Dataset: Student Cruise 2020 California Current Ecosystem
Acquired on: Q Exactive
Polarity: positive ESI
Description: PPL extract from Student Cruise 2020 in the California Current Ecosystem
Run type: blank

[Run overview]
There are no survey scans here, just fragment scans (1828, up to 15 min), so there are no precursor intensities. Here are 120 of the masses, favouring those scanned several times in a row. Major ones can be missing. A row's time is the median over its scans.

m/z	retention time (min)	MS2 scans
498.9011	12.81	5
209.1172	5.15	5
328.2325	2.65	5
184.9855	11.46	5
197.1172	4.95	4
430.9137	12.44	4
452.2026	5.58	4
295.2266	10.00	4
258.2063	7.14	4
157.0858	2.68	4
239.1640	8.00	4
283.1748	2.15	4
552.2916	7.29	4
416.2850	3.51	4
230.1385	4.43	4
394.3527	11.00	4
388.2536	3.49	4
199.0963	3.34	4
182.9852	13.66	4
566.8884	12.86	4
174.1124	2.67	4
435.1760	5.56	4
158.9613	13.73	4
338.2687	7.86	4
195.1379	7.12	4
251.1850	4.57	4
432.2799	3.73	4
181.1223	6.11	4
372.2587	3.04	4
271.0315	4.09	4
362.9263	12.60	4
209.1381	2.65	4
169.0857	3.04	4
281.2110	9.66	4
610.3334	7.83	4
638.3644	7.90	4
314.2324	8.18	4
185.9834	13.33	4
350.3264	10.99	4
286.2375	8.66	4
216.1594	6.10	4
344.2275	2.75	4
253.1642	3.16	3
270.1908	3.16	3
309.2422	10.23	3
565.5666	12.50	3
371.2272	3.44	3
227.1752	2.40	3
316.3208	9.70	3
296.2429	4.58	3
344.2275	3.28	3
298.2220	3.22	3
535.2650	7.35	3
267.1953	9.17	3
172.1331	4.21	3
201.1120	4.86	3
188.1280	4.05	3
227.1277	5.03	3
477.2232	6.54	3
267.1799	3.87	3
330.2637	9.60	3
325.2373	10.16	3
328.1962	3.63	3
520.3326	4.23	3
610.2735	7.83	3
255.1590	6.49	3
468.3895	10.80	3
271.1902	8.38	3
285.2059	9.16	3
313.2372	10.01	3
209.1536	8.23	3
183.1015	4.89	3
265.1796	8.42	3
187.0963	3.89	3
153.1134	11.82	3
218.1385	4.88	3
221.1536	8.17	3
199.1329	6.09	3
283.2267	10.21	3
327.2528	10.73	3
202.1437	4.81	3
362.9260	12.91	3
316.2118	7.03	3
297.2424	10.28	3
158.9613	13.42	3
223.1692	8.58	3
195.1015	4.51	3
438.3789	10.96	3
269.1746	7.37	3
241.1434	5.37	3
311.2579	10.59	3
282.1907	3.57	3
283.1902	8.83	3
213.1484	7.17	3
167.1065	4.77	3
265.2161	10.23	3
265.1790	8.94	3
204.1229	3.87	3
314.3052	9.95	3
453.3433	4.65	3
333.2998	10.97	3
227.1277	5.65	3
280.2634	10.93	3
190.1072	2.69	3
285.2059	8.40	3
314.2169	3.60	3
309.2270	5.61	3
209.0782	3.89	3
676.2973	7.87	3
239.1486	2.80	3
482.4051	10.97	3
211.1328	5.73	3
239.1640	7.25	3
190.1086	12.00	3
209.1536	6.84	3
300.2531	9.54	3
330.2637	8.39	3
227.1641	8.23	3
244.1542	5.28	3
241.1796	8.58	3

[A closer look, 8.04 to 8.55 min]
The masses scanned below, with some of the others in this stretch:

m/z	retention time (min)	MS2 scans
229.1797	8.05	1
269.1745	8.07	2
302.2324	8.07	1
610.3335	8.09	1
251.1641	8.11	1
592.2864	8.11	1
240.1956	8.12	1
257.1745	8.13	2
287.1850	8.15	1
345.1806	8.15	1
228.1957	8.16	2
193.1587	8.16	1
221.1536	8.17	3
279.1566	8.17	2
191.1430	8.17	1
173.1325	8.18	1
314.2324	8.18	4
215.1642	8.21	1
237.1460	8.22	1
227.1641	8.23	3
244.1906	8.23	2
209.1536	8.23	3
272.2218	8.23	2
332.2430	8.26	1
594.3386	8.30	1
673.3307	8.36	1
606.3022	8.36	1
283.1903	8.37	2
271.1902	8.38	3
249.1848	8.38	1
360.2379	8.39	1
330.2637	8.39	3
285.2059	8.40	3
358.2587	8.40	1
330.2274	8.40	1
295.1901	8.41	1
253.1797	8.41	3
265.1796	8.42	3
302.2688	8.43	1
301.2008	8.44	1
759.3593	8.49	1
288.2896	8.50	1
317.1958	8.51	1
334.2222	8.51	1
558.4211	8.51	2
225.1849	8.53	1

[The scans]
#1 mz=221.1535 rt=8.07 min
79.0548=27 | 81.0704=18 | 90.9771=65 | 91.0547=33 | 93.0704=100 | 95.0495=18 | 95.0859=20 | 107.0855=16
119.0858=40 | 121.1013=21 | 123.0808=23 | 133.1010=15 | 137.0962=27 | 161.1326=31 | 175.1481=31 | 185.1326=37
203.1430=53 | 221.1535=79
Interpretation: The ion is C14H21O2+.
Peak formulas, by exact mass:
  221.1535 C14H21O2+ (precursor)
  203.1430 C14H19O+ loss of H2O
  185.1326 C14H17+ loss of 2 H2O
  175.1481 C13H19+ loss of CH2O2
  161.1326 C12H17+ loss of C2H4O2
  137.0962 C9H13O+ loss of C5H8O
  133.1010 C10H13+ loss of C4H8O2
  123.0808 C8H11O+ loss of C6H10O
  119.0858 C9H11+ loss of C5H10O2
  107.0855 C8H11+ loss of C6H10O2
  95.0859 C7H11+ loss of C7H10O2
  95.0495 C6H7O+ loss of C8H14O
  93.0704 C7H9+ loss of C7H12O2
  91.0547 C7H7+ loss of C7H14O2
  81.0704 C6H9+ loss of C8H12O2
  79.0548 C6H7+ loss of C8H14O2

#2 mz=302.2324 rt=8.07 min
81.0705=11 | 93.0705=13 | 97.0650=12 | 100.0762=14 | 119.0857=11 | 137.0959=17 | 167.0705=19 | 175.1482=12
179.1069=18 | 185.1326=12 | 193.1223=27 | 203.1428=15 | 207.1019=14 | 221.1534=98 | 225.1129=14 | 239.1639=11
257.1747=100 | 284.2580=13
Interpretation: Likely formula C16H28O4 ([M+NH4]+, ion C16H32NO4+).
Peak formulas, by exact mass:
  257.1747 C14H25O4+ loss of C2H7N
  239.1639 C14H23O3+
  221.1534 C14H21O2+
  203.1428 C14H19O+
  185.1326 C14H17+
  175.1482 C13H19+
  137.0959 C9H13O+
  119.0857 C9H11+
  97.0650 C6H9O+
  93.0705 C7H9+
  81.0705 C6H9+

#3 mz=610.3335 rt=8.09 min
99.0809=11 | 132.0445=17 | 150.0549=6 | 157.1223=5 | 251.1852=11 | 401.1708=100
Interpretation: Ion formula probably C30H48N3O10+. A better scan would help confirm this.

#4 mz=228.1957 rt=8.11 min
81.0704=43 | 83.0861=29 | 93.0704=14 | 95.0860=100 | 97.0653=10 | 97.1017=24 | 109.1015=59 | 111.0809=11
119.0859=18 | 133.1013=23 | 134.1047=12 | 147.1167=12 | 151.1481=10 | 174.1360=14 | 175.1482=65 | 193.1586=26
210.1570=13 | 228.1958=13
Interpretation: The ion is C13H26NO2+. Likely class: Fatty Acyls.
Peak formulas, by exact mass:
  228.1958 C13H26NO2+ (precursor)
  193.1586 C13H21O+ loss of H2O + NH3
  175.1482 C13H19+ loss of 2 H2O + NH3
  151.1481 C11H19+ loss of C2H7NO2
  147.1167 C11H15+
  133.1013 C10H13+
  119.0859 C9H11+
  111.0809 C7H11O+ loss of C6H15NO
  109.1015 C8H13+ loss of C5H13NO2
  97.1017 C7H13+ loss of C6H13NO2
  97.0653 C6H9O+ loss of C7H17NO
  95.0860 C7H11+ loss of C6H15NO2
  93.0704 C7H9+
  83.0861 C6H11+ loss of C7H15NO2
  81.0704 C6H9+ loss of C7H17NO2

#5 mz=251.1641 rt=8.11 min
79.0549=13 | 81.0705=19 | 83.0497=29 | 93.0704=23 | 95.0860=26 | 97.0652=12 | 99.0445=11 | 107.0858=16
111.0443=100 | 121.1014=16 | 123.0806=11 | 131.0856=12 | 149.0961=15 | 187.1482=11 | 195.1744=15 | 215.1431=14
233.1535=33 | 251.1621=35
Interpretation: The ion is C15H23O3+. Possibly formed in the source.
Peak formulas, by exact mass:
  251.1621 C15H23O3+ (precursor)
  233.1535 C15H21O2+ loss of H2O
  215.1431 C15H19O+ loss of 2 H2O
  195.1744 C13H23O+ loss of C2O2
  187.1482 C14H19+ loss of CH2O2 + H2O
  149.0961 C10H13O+ loss of C5H10O2
  131.0856 C10H11+ loss of C5H12O3
  123.0806 C8H11O+ loss of C7H12O2
  111.0443 C6H7O2+ loss of C9H16O
  107.0858 C8H11+ loss of C7H12O3
  99.0445 C5H7O2+ loss of C10H16O
  97.0652 C6H9O+ loss of C9H14O2
  95.0860 C7H11+ loss of C8H12O3
  93.0704 C7H9+ loss of C8H14O3
  83.0497 C5H7O+ loss of C10H16O2
  81.0705 C6H9+ loss of C9H14O3
  79.0549 C6H7+ loss of C9H16O3

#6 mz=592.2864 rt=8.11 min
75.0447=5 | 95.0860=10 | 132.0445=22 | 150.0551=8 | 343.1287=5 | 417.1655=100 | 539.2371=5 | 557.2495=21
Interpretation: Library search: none. No confident formula. By mass alone: 150.0551 C8H8NO2+, 132.0445 C8H6NO+, 95.0860 C7H11+, 75.0447 C3H7O2+.

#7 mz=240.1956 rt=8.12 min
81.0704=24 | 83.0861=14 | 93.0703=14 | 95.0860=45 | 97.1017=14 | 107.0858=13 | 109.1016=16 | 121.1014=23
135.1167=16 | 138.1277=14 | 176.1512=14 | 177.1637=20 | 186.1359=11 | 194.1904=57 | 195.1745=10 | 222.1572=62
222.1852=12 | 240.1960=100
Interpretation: The ion is C14H26NO2+.
Chance of each structure:
  14-amino-14-oxotetradecanoic acid, NC(=O)CCCCCCCCCCCCC(=O)O as [M+H-H2O]+ (in silico), p=11%
  azacyclopentadecane-2,15-dione, O=C1CCCCCCCCCCCCC(=O)N1 as [M+H]+, p=9%
  13-cyanotridecanoic acid, N#CCCCCCCCCCCCCC(=O)O as [M+H]+, p=5%
  something else, p=75%
Peak formulas, by exact mass:
  240.1960 C14H26NO2+ (precursor)
  222.1852 C14H24NO+ loss of H2O
  195.1745 C13H23O+ loss of CH3NO
  194.1904 C13H24N+ loss of CH2O2
  177.1637 C13H21+ loss of CH5NO2
  138.1277 C9H16N+ loss of C5H10O2
  135.1167 C10H15+ loss of C4H11NO2
  109.1016 C8H13+ loss of C6H13NO2
  107.0858 C8H11+ loss of C6H15NO2
  97.1017 C7H13+ loss of C7H13NO2
  95.0860 C7H11+ loss of C7H15NO2
  93.0703 C7H9+ loss of C7H17NO2
  83.0861 C6H11+ loss of C8H15NO2
  81.0704 C6H9+ loss of C8H17NO2

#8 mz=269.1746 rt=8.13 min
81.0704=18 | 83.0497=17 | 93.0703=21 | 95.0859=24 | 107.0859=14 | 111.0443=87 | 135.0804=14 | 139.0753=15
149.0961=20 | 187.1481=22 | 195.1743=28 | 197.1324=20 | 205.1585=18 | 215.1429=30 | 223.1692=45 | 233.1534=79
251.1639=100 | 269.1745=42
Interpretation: The ion is C15H25O4+.
Peak formulas, by exact mass:
  269.1745 C15H25O4+ (precursor)
  251.1639 C15H23O3+ loss of H2O
  233.1534 C15H21O2+ loss of 2 H2O
  223.1692 C14H23O2+ loss of CH2O2
  215.1429 C15H19O+ loss of 3 H2O
  205.1585 C14H21O+ loss of CH2O2 + H2O
  197.1324 C15H17+
  195.1743 C13H23O+ loss of C2H2O3
  187.1481 C14H19+
  149.0961 C10H13O+ loss of C5H12O3
  139.0753 C8H11O2+ loss of C7H14O2
  135.0804 C9H11O+ loss of C6H14O3
  111.0443 C6H7O2+ loss of C9H18O2
  107.0859 C8H11+ loss of C7H14O4
  95.0859 C7H11+ loss of C8H14O4
  93.0703 C7H9+ loss of C8H16O4
  83.0497 C5H7O+ loss of C10H18O3
  81.0704 C6H9+ loss of C9H16O4

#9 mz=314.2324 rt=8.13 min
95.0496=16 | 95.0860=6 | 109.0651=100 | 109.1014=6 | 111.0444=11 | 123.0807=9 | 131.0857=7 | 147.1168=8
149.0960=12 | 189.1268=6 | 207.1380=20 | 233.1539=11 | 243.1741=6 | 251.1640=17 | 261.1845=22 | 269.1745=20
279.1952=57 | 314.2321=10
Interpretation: Likely formula C17H28O4 ([M+NH4]+, ion C17H32NO4+).
Peak formulas, by exact mass:
  314.2321 C17H32NO4+ (precursor)
  279.1952 C17H27O3+ loss of H2O + NH3
  269.1745 C15H25O4+ loss of C2H7N
  251.1640 C15H23O3+
  243.1741 C17H23O+
  233.1539 C15H21O2+
  149.0960 C10H13O+
  147.1168 C11H15+
  131.0857 C10H11+
  123.0807 C8H11O+ loss of C9H21NO3
  111.0444 C6H7O2+
  109.1014 C8H13+
  109.0651 C7H9O+
  95.0860 C7H11+
  95.0496 C6H7O+

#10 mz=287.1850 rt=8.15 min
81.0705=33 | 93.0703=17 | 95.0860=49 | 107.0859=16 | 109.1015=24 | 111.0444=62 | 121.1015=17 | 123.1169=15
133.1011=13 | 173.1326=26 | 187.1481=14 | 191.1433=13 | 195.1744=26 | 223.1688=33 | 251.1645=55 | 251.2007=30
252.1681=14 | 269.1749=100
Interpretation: Tentatively 4-oxopentadecanedioic acid, O=C(O)CCCCCCCCCCC(=O)CCC(=O)O or a related isomer (C15H26O5, [M+H]+).
Chance of each structure for C15H26O5 [M+H]+:
  4-oxopentadecanedioic acid, O=C(O)CCCCCCCCCCC(=O)CCC(=O)O, p=33%
  something else, p=67%
Peak formulas, by exact mass:
  269.1749 C15H25O4+ loss of H2O
  251.1645 C15H23O3+ loss of 2 H2O
  195.1744 C13H23O+ loss of C2H4O4
  191.1433 C13H19O+
  187.1481 C14H19+
  173.1326 C13H17+
  133.1011 C10H13+
  123.1169 C9H15+ loss of C6H12O5
  111.0444 C6H7O2+ loss of C9H20O3
  109.1015 C8H13+ loss of C7H14O5
  107.0859 C8H11+ loss of C7H16O5
  95.0860 C7H11+ loss of C8H16O5
  93.0703 C7H9+ loss of C8H18O5
  81.0705 C6H9+

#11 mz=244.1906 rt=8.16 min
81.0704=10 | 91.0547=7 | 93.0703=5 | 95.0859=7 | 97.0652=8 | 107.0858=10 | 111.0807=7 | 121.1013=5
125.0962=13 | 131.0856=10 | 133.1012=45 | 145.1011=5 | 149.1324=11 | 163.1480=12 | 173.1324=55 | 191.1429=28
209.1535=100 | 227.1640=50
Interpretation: Likely formula C13H22O3 ([M+NH4]+, ion C13H26NO3+).
Chance of each structure for C13H22O3 [M+NH4]+:
  tridecane-2,7,12-trione, CC(=O)CCCCC(=O)CCCCC(C)=O, p=28%
  something else, p=72%
Peak formulas, by exact mass:
  227.1640 C13H23O3+ loss of NH3
  209.1535 C13H21O2+ loss of H2O + NH3
  191.1429 C13H19O+ loss of 2 H2O + NH3
  173.1324 C13H17+
  163.1480 C12H19+
  149.1324 C11H17+
  145.1011 C11H13+
  133.1012 C10H13+
  131.0856 C10H11+
  125.0962 C8H13O+ loss of C5H13NO2
  111.0807 C7H11O+ loss of C6H15NO2
  107.0858 C8H11+
  97.0652 C6H9O+ loss of C7H17NO2
  95.0859 C7H11+ loss of C6H15NO3
  93.0703 C7H9+
  91.0547 C7H7+
  81.0704 C6H9+ loss of C7H17NO3

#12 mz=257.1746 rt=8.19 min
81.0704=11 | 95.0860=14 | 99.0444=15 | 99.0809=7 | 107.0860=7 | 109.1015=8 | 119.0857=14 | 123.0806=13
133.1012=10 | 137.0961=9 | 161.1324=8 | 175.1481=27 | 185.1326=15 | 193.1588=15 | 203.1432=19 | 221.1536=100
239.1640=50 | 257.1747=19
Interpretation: Tentatively the lipid FA 14:2;O2 (C14H24O4, [M+H]+).
Peak formulas, by exact mass:
  257.1747 C14H25O4+ (precursor)
  239.1640 C14H23O3+ loss of H2O
  221.1536 C14H21O2+ loss of 2 H2O
  203.1432 C14H19O+ loss of 3 H2O
  193.1588 C13H21O+ loss of CH2O2 + H2O
  185.1326 C14H17+
  175.1481 C13H19+
  161.1324 C12H17+
  137.0961 C9H13O+ loss of C5H12O3
  133.1012 C10H13+
  123.0806 C8H11O+ loss of C6H14O3
  119.0857 C9H11+
  109.1015 C8H13+ loss of C6H12O4
  107.0860 C8H11+ loss of C6H14O4
  99.0809 C6H11O+ loss of C8H14O3
  99.0444 C5H7O2+ loss of C9H18O2
  95.0860 C7H11+ loss of C7H14O4
  81.0704 C6H9+ loss of C8H16O4

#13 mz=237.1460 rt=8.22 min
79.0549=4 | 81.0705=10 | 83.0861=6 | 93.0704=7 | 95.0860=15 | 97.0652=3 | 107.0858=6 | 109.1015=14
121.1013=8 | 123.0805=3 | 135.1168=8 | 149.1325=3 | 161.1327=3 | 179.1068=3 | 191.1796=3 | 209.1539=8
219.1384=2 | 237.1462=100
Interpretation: Likely formula C12H22O3 ([M+Na]+, ion C12H22NaO3+).
Peak formulas, by exact mass:
  237.1462 C12H22NaO3+ (precursor)
  161.1327 C12H17+
  149.1325 C11H17+
  135.1168 C10H15+
  123.0805 C8H11O+
  109.1015 C8H13+ loss of C4H9NaO3
  107.0858 C8H11+
  97.0652 C6H9O+ loss of C6H13NaO2
  95.0860 C7H11+ loss of C5H11NaO3
  93.0704 C7H9+
  83.0861 C6H11+ loss of C6H11NaO3
  81.0705 C6H9+ loss of C6H13NaO3
  79.0549 C6H7+

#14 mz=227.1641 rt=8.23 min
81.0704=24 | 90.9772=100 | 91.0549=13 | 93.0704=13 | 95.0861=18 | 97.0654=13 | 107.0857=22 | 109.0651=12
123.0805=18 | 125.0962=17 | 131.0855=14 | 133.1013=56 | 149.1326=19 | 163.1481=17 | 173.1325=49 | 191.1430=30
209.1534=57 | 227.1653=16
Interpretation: Comes out with scan 11, and the two masses fit one molecule, C13H22O3, as [M+NH4]+ there and [M+H]+ here. That would make the ion C13H23O3+.
Chance of each structure for C13H22O3 [M+H]+:
  tridecane-2,7,12-trione, CC(=O)CCCCC(=O)CCCCC(C)=O, p=21%
  something else, p=79%
Peak formulas, by exact mass:
  227.1653 C13H23O3+ (precursor)
  209.1534 C13H21O2+ loss of H2O
  191.1430 C13H19O+ loss of 2 H2O
  173.1325 C13H17+ loss of 3 H2O
  163.1481 C12H19+ loss of CH2O2 + H2O
  149.1326 C11H17+ loss of C2H6O3
  133.1013 C10H13+
  131.0855 C10H11+
  125.0962 C8H13O+ loss of C5H10O2
  123.0805 C8H11O+ loss of C5H12O2
  109.0651 C7H9O+ loss of C6H14O2
  107.0857 C8H11+ loss of C5H12O3
  97.0654 C6H9O+ loss of C7H14O2
  95.0861 C7H11+ loss of C6H12O3
  93.0704 C7H9+ loss of C6H14O3
  91.0549 C7H7+
  81.0704 C6H9+ loss of C7H14O3

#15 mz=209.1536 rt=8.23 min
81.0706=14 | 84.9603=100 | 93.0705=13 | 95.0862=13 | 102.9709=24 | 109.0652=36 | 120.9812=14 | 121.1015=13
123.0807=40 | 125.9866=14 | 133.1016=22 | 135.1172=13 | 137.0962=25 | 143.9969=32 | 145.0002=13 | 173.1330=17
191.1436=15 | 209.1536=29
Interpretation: Appears at about the same time as scan 11, and the two masses fit one molecule, C13H22O3, as [M+NH4]+ there and [M+H-H2O]+ here. So this ion is probably C13H21O2+.
Chance of each structure for C13H20O2 [M+H]+:
  CC(=O)C=CC12OC1(C)CCCC2(C)C, p=32%
  CC12CCC(O)C(C)(C)C1=CCCC2=O, p=9%
  CC1=CC(=O)CC(C)(C)C1C=CC(C)O, p=5%
  something else, p=54%
Peak formulas, by exact mass:
  209.1536 C13H21O2+ (precursor)
  191.1436 C13H19O+ loss of H2O
  173.1330 C13H17+ loss of 2 H2O
  137.0962 C9H13O+ loss of C4H8O
  135.1172 C10H15+ loss of C3H6O2
  133.1016 C10H13+ loss of C3H8O2
  123.0807 C8H11O+ loss of C5H10O
  109.0652 C7H9O+ loss of C6H12O
  95.0862 C7H11+ loss of C6H10O2
  93.0705 C7H9+ loss of C6H12O2
  81.0706 C6H9+ loss of C7H12O2

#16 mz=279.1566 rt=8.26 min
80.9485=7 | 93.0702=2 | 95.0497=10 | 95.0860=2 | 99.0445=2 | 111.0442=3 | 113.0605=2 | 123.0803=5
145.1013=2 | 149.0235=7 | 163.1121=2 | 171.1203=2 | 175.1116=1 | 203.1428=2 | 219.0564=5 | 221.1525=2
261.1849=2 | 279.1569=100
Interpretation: Elutes with scan 12, and the two masses fit one molecule, C14H24O4, as [M+H]+ there and [M+Na]+ here. So this ion is probably C14H24NaO4+.
Peak formulas, by exact mass:
  279.1569 C14H24NaO4+ (precursor)
  221.1525 C12H22NaO2+ loss of C2H2O2
  203.1428 C14H19O+
  175.1116 C12H15O+
  163.1121 C11H15O+
  145.1013 C11H13+
  123.0803 C8H11O+ loss of C6H13NaO3
  113.0605 C6H9O2+ loss of C8H15NaO2
  111.0442 C6H7O2+ loss of C8H17NaO2
  99.0445 C5H7O2+ loss of C9H17NaO2
  95.0860 C7H11+ loss of C7H13NaO4
  95.0497 C6H7O+ loss of C8H17NaO3
  93.0702 C7H9+ loss of C7H15NaO4

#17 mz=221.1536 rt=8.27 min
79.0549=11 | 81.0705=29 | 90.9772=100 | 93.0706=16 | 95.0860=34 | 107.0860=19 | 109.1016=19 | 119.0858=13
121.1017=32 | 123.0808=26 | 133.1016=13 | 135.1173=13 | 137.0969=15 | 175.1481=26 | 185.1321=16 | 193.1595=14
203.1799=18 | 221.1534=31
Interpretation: Appears at about the same time as scan 12, and together they fit one molecule, C14H24O4, as [M+H]+ there and [M+H-2H2O]+ here. So this ion is probably C14H21O2+.
Peak formulas, by exact mass:
  221.1534 C14H21O2+ (precursor)
  193.1595 C13H21O+ loss of CO
  185.1321 C14H17+ loss of 2 H2O
  175.1481 C13H19+ loss of CH2O2
  137.0969 C9H13O+ loss of C5H8O
  135.1173 C10H15+ loss of C4H6O2
  133.1016 C10H13+ loss of C4H8O2
  123.0808 C8H11O+ loss of C6H10O
  119.0858 C9H11+ loss of C5H10O2
  109.1016 C8H13+ loss of C6H8O2
  107.0860 C8H11+ loss of C6H10O2
  95.0860 C7H11+ loss of C7H10O2
  93.0706 C7H9+ loss of C7H12O2
  81.0705 C6H9+ loss of C8H12O2
  79.0549 C6H7+ loss of C8H14O2

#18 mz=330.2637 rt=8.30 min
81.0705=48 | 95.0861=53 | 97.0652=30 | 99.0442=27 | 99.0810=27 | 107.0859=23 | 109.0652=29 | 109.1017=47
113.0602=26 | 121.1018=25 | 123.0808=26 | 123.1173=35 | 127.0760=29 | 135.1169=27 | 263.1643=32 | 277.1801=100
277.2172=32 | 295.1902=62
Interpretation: Ion formula probably C18H36NO4+.
Peak formulas, by exact mass:
  277.2172 C18H29O2+ loss of 2 H2O + NH3
  135.1169 C10H15+
  127.0760 C7H11O2+
  123.1173 C9H15+
  123.0808 C8H11O+
  113.0602 C6H9O2+
  109.1017 C8H13+
  109.0652 C7H9O+
  107.0859 C8H11+
  99.0810 C6H11O+
  99.0442 C5H7O2+
  97.0652 C6H9O+
  95.0861 C7H11+
  81.0705 C6H9+

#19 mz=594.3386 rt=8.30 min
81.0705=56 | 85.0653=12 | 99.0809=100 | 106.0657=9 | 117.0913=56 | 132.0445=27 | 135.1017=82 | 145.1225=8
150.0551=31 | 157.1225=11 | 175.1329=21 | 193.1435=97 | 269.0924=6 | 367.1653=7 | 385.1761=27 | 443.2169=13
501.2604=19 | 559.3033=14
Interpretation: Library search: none. Candidate ion formulas, none certain: C30H48N3O9+ 0.81. Assuming C30H48N3O9+: fragments: 559.3033 C30H43N2O8+, 501.2604 C27H37N2O7+, 269.0924 C15H13N2O3+, 193.1435 C9H21O4+, 175.1329 C9H19O3+, 157.1225 C9H17O2+, 150.0551 C8H8NO2+, 145.1225 C8H17O2+, 135.1017 C6H15O3+, 132.0445 C8H6NO+, 117.0913 C6H13O2+, 106.0657 C7H8N+, 99.0809 C6H11O+, 85.0653 C5H9O+, 81.0705 C6H9+. Precursor loses H2O + NH3 to 559.3033.

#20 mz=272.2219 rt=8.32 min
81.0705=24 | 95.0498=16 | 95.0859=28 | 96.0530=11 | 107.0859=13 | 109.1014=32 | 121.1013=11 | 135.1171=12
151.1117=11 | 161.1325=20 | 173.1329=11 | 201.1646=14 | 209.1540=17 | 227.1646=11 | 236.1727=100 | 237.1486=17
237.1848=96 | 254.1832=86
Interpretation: Likely formula C15H26O3 ([M+NH4]+, ion C15H30NO3+).
Peak formulas, by exact mass:
  237.1848 C15H25O2+ loss of H2O + NH3
  227.1646 C13H23O3+ loss of C2H7N
  209.1540 C13H21O2+
  201.1646 C15H21+
  173.1329 C13H17+
  161.1325 C12H17+
  135.1171 C10H15+
  109.1014 C8H13+ loss of C7H17NO3
  107.0859 C8H11+
  95.0859 C7H11+ loss of C8H19NO3
  95.0498 C6H7O+
  81.0705 C6H9+ loss of C9H21NO3

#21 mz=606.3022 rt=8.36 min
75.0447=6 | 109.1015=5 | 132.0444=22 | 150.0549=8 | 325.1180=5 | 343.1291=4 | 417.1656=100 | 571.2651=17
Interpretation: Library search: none. No confident formula. By mass alone: 150.0549 C8H8NO2+, 132.0444 C8H6NO+, 109.1015 C8H13+, 75.0447 C3H7O2+.

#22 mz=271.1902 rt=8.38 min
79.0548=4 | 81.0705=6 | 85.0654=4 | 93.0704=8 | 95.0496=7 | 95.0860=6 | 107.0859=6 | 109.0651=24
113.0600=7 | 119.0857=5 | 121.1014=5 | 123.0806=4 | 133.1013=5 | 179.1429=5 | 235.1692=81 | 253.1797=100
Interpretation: Tentatively the lipid FA 15:2;O2 (C15H26O4, [M+H]+).
Peak formulas, by exact mass:
  253.1797 C15H25O3+ loss of H2O
  235.1692 C15H23O2+ loss of 2 H2O
  179.1429 C12H19O+ loss of C3H8O3
  133.1013 C10H13+
  123.0806 C8H11O+ loss of C7H16O3
  119.0857 C9H11+
  113.0600 C6H9O2+ loss of C9H18O2
  109.0651 C7H9O+ loss of C8H18O3
  107.0859 C8H11+ loss of C7H16O4
  95.0860 C7H11+ loss of C8H16O4
  95.0496 C6H7O+ loss of C9H20O3
  93.0704 C7H9+ loss of C8H18O4
  85.0654 C5H9O+ loss of C10H18O3
  81.0705 C6H9+ loss of C9H18O4
  79.0548 C6H7+ loss of C9H20O4

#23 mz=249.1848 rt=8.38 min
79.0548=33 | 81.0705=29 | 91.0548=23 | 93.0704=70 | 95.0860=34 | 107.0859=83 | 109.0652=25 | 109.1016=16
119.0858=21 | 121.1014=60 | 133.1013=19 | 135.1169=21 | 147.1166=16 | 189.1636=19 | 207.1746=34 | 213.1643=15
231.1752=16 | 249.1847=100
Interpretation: The ion is C16H25O2+.
Peak formulas, by exact mass:
  249.1847 C16H25O2+ (precursor)
  231.1752 C16H23O+ loss of H2O
  213.1643 C16H21+ loss of 2 H2O
  207.1746 C14H23O+ loss of C2H2O
  189.1636 C14H21+ loss of C2H4O2
  147.1166 C11H15+ loss of C5H10O2
  135.1169 C10H15+ loss of C6H10O2
  133.1013 C10H13+ loss of C6H12O2
  119.0858 C9H11+ loss of C7H14O2
  109.1016 C8H13+ loss of C8H12O2
  109.0652 C7H9O+ loss of C9H16O
  107.0859 C8H11+ loss of C8H14O2
  95.0860 C7H11+ loss of C9H14O2
  93.0704 C7H9+ loss of C9H16O2
  91.0548 C7H7+ loss of C9H18O2
  81.0705 C6H9+ loss of C10H16O2
  79.0548 C6H7+ loss of C10H18O2

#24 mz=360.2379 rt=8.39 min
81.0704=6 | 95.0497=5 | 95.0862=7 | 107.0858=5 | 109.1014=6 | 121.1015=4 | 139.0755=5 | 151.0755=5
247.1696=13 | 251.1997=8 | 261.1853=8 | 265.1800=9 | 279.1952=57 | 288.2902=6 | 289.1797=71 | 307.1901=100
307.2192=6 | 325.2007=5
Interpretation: Likely formula C18H30O6 ([M+NH4]+, ion C18H34NO6+).
Peak formulas, by exact mass:
  289.1797 C18H25O3+
  279.1952 C17H27O3+
  265.1800 C16H25O3+
  261.1853 C17H25O2+
  247.1696 C16H23O2+
  151.0755 C9H11O2+
  139.0755 C8H11O2+
  109.1014 C8H13+
  107.0858 C8H11+
  95.0862 C7H11+
  95.0497 C6H7O+
  81.0704 C6H9+

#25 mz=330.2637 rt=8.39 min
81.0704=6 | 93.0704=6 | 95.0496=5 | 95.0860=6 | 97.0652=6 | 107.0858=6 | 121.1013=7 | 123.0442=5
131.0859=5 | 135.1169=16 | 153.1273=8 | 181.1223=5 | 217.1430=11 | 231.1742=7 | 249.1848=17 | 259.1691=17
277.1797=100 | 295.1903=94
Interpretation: Ion formula probably C18H36NO4+. A better scan would help confirm this. Much of the strong signal is not assigned to this ion.

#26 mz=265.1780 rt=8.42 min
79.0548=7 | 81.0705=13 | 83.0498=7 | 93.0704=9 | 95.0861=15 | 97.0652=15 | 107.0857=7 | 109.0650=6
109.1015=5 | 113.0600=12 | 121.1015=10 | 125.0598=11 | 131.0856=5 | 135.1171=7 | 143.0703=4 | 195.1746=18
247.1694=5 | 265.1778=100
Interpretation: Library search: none. No confident formula. By mass alone: 143.0703 C7H11O3+, 131.0856 C10H11+, 125.0598 C7H9O2+, 113.0600 C6H9O2+, 109.1015 C8H13+, 97.0652 C6H9O+, 95.0861 C7H11+, 83.0498 C5H7O+, 81.0705 C6H9+.

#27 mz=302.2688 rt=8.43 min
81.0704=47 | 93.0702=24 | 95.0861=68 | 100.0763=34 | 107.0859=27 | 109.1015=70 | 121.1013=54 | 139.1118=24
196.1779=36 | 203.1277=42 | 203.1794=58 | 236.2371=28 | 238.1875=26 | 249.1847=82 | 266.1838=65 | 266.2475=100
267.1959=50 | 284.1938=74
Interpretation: Ion formula probably C17H36NO3+.
Peak formulas, by exact mass:
  236.2371 C16H30N+
  203.1794 C15H23+
  139.1118 C9H15O+
  109.1015 C8H13+
  107.0859 C8H11+
  100.0763 C5H10NO+
  95.0861 C7H11+
  93.0702 C7H9+
  81.0704 C6H9+

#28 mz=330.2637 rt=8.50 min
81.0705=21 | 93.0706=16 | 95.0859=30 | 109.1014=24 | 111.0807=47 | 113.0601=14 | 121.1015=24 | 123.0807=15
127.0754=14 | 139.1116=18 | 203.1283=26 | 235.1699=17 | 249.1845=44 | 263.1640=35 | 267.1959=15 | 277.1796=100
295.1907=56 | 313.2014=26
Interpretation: Likely formula C18H32O4 ([M+NH4]+, ion C18H36NO4+).
Peak formulas, by exact mass:
  267.1959 C16H27O3+
  235.1699 C15H23O2+
  203.1283 C10H19O4+ loss of C8H17N
  139.1116 C9H15O+ loss of C9H21NO3
  127.0754 C7H11O2+
  123.0807 C8H11O+
  113.0601 C6H9O2+
  111.0807 C7H11O+
  109.1014 C8H13+
  95.0859 C7H11+
  93.0706 C7H9+
  81.0705 C6H9+

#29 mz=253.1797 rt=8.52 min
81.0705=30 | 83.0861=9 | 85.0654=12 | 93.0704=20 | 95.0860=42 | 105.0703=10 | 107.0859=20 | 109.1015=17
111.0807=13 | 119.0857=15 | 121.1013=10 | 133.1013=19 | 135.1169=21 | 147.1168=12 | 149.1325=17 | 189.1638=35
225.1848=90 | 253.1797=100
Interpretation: The ion is C15H25O3+.
Peak formulas, by exact mass:
  253.1797 C15H25O3+ (precursor)
  225.1848 C14H25O2+ loss of CO
  189.1638 C14H21+ loss of CH2O2 + H2O
  149.1325 C11H17+ loss of C4H8O3
  147.1168 C11H15+ loss of C4H10O3
  135.1169 C10H15+ loss of C5H10O3
  133.1013 C10H13+ loss of C5H12O3
  119.0857 C9H11+ loss of C6H14O3
  111.0807 C7H11O+ loss of C8H14O2
  109.1015 C8H13+ loss of C7H12O3
  107.0859 C8H11+ loss of C7H14O3
  105.0703 C8H9+ loss of C7H16O3
  95.0860 C7H11+ loss of C8H14O3
  93.0704 C7H9+ loss of C8H16O3
  85.0654 C5H9O+ loss of C10H16O2
  83.0861 C6H11+ loss of C9H14O3
  81.0705 C6H9+ loss of C9H16O3

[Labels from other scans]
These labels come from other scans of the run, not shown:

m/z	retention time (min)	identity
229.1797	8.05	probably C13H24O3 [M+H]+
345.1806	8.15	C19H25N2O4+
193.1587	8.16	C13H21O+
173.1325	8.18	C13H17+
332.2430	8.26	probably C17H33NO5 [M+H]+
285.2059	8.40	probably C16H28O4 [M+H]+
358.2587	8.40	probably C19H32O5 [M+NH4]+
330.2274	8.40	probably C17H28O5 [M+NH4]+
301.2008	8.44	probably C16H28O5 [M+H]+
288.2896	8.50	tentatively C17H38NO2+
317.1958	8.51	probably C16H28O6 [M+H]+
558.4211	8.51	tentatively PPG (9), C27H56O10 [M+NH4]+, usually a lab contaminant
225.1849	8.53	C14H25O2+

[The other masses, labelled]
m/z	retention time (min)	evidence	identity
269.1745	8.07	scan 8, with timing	probably [M+H-H2O]+ of the molecule that gives 287.1850 (tentatively 4-oxopentadecanedioic acid or an isomer)
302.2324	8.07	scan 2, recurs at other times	probably C16H28O4 [M+NH4]+ (perhaps background, or a peak's tail)
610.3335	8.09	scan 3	tentatively C30H48N3O10+
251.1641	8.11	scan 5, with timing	probably [M+H-2H2O]+ of the molecule that gives 287.1850 (tentatively 4-oxopentadecanedioic acid or an isomer)
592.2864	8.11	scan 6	unlabelled
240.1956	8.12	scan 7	C14H26NO2+
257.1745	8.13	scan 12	tentatively FA 14:2;O2, C14H24O4 [M+H]+
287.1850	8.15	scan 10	tentatively 4-oxopentadecanedioic acid or an isomer, C15H26O5 [M+H]+
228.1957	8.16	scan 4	C13H26NO2+
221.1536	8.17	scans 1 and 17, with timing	probably [M+H-2H2O]+ of the molecule that gives 257.1745 (tentatively FA 14:2;O2)
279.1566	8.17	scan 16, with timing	probably [M+Na]+ of the molecule that gives 257.1745 (tentatively FA 14:2;O2)
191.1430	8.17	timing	probably [M+H-2H2O]+ of the molecule that gives 227.1641 (C13H22O3)
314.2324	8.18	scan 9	probably C17H28O4 [M+NH4]+
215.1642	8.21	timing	probably [M+H]+ of the molecule that gives 237.1460 (C12H22O3)
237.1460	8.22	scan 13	probably C12H22O3 [M+Na]+
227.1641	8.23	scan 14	probably C13H22O3 [M+H]+
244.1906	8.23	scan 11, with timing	probably [M+NH4]+ of the molecule that gives 227.1641 (C13H22O3)
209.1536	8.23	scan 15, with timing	probably [M+H-H2O]+ of the molecule that gives 227.1641 (C13H22O3)
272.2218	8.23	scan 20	probably C15H26O3 [M+NH4]+
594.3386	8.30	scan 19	unlabelled
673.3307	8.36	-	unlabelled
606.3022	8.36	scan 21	unlabelled
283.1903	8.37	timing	probably [M+H-H2O]+ of the molecule that gives 301.2008 (C16H28O5)
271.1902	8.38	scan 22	tentatively FA 15:2;O2, C15H26O4 [M+H]+
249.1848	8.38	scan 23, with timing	probably [M+H-2H2O]+ of the molecule that gives 285.2059 (C16H28O4)
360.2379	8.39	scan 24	probably C18H30O6 [M+NH4]+
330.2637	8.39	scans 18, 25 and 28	probably C18H32O4 [M+NH4]+
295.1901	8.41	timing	probably [M+H-H2O]+ of the molecule that gives 330.2274 (C17H28O5)
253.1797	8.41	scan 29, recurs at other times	C15H25O3+ (perhaps background, or a peak's tail)
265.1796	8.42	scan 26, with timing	probably [M+H-2H2O]+ of the molecule that gives 301.2008 (C16H28O5)
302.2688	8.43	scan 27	tentatively C17H36NO3+
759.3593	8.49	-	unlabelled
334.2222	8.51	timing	probably [M+NH4]+ of the molecule that gives 317.1958 (C16H28O6)

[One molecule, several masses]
- At 8.13 min, 3 masses probably come from one molecule, tentatively FA 14:2;O2 (C14H24O4): 257.1745 [M+H]+, 279.1566 [M+Na]+ and 221.1536 [M+H-2H2O]+.
- At 8.15 min, 3 masses probably come from one molecule, tentatively 4-oxopentadecanedioic acid or an isomer (C15H26O5): 287.1850 [M+H]+, 269.1745 [M+H-H2O]+ and 251.1641 [M+H-2H2O]+.
- At 8.22 min, 2 masses probably come from one molecule, C12H22O3: 237.1460 [M+Na]+ and 215.1642 [M+H]+.
- At 8.23 min, 4 masses probably come from one molecule, C13H22O3: 227.1641 [M+H]+, 244.1906 [M+NH4]+, 209.1536 [M+H-H2O]+ and 191.1430 [M+H-2H2O]+.
- At 8.40 min, 2 masses probably come from one molecule, C16H28O4: 285.2059 [M+H]+ and 249.1848 [M+H-2H2O]+.
- At 8.40 min, 2 masses probably come from one molecule, C17H28O5: 330.2274 [M+NH4]+ and 295.1901 [M+H-H2O]+.
- At 8.44 min, 3 masses probably come from one molecule, C16H28O5: 301.2008 [M+H]+, 283.1903 [M+H-H2O]+ and 265.1796 [M+H-2H2O]+.
- At 8.51 min, 2 masses probably come from one molecule, C16H28O6: 317.1958 [M+H]+ and 334.2222 [M+NH4]+.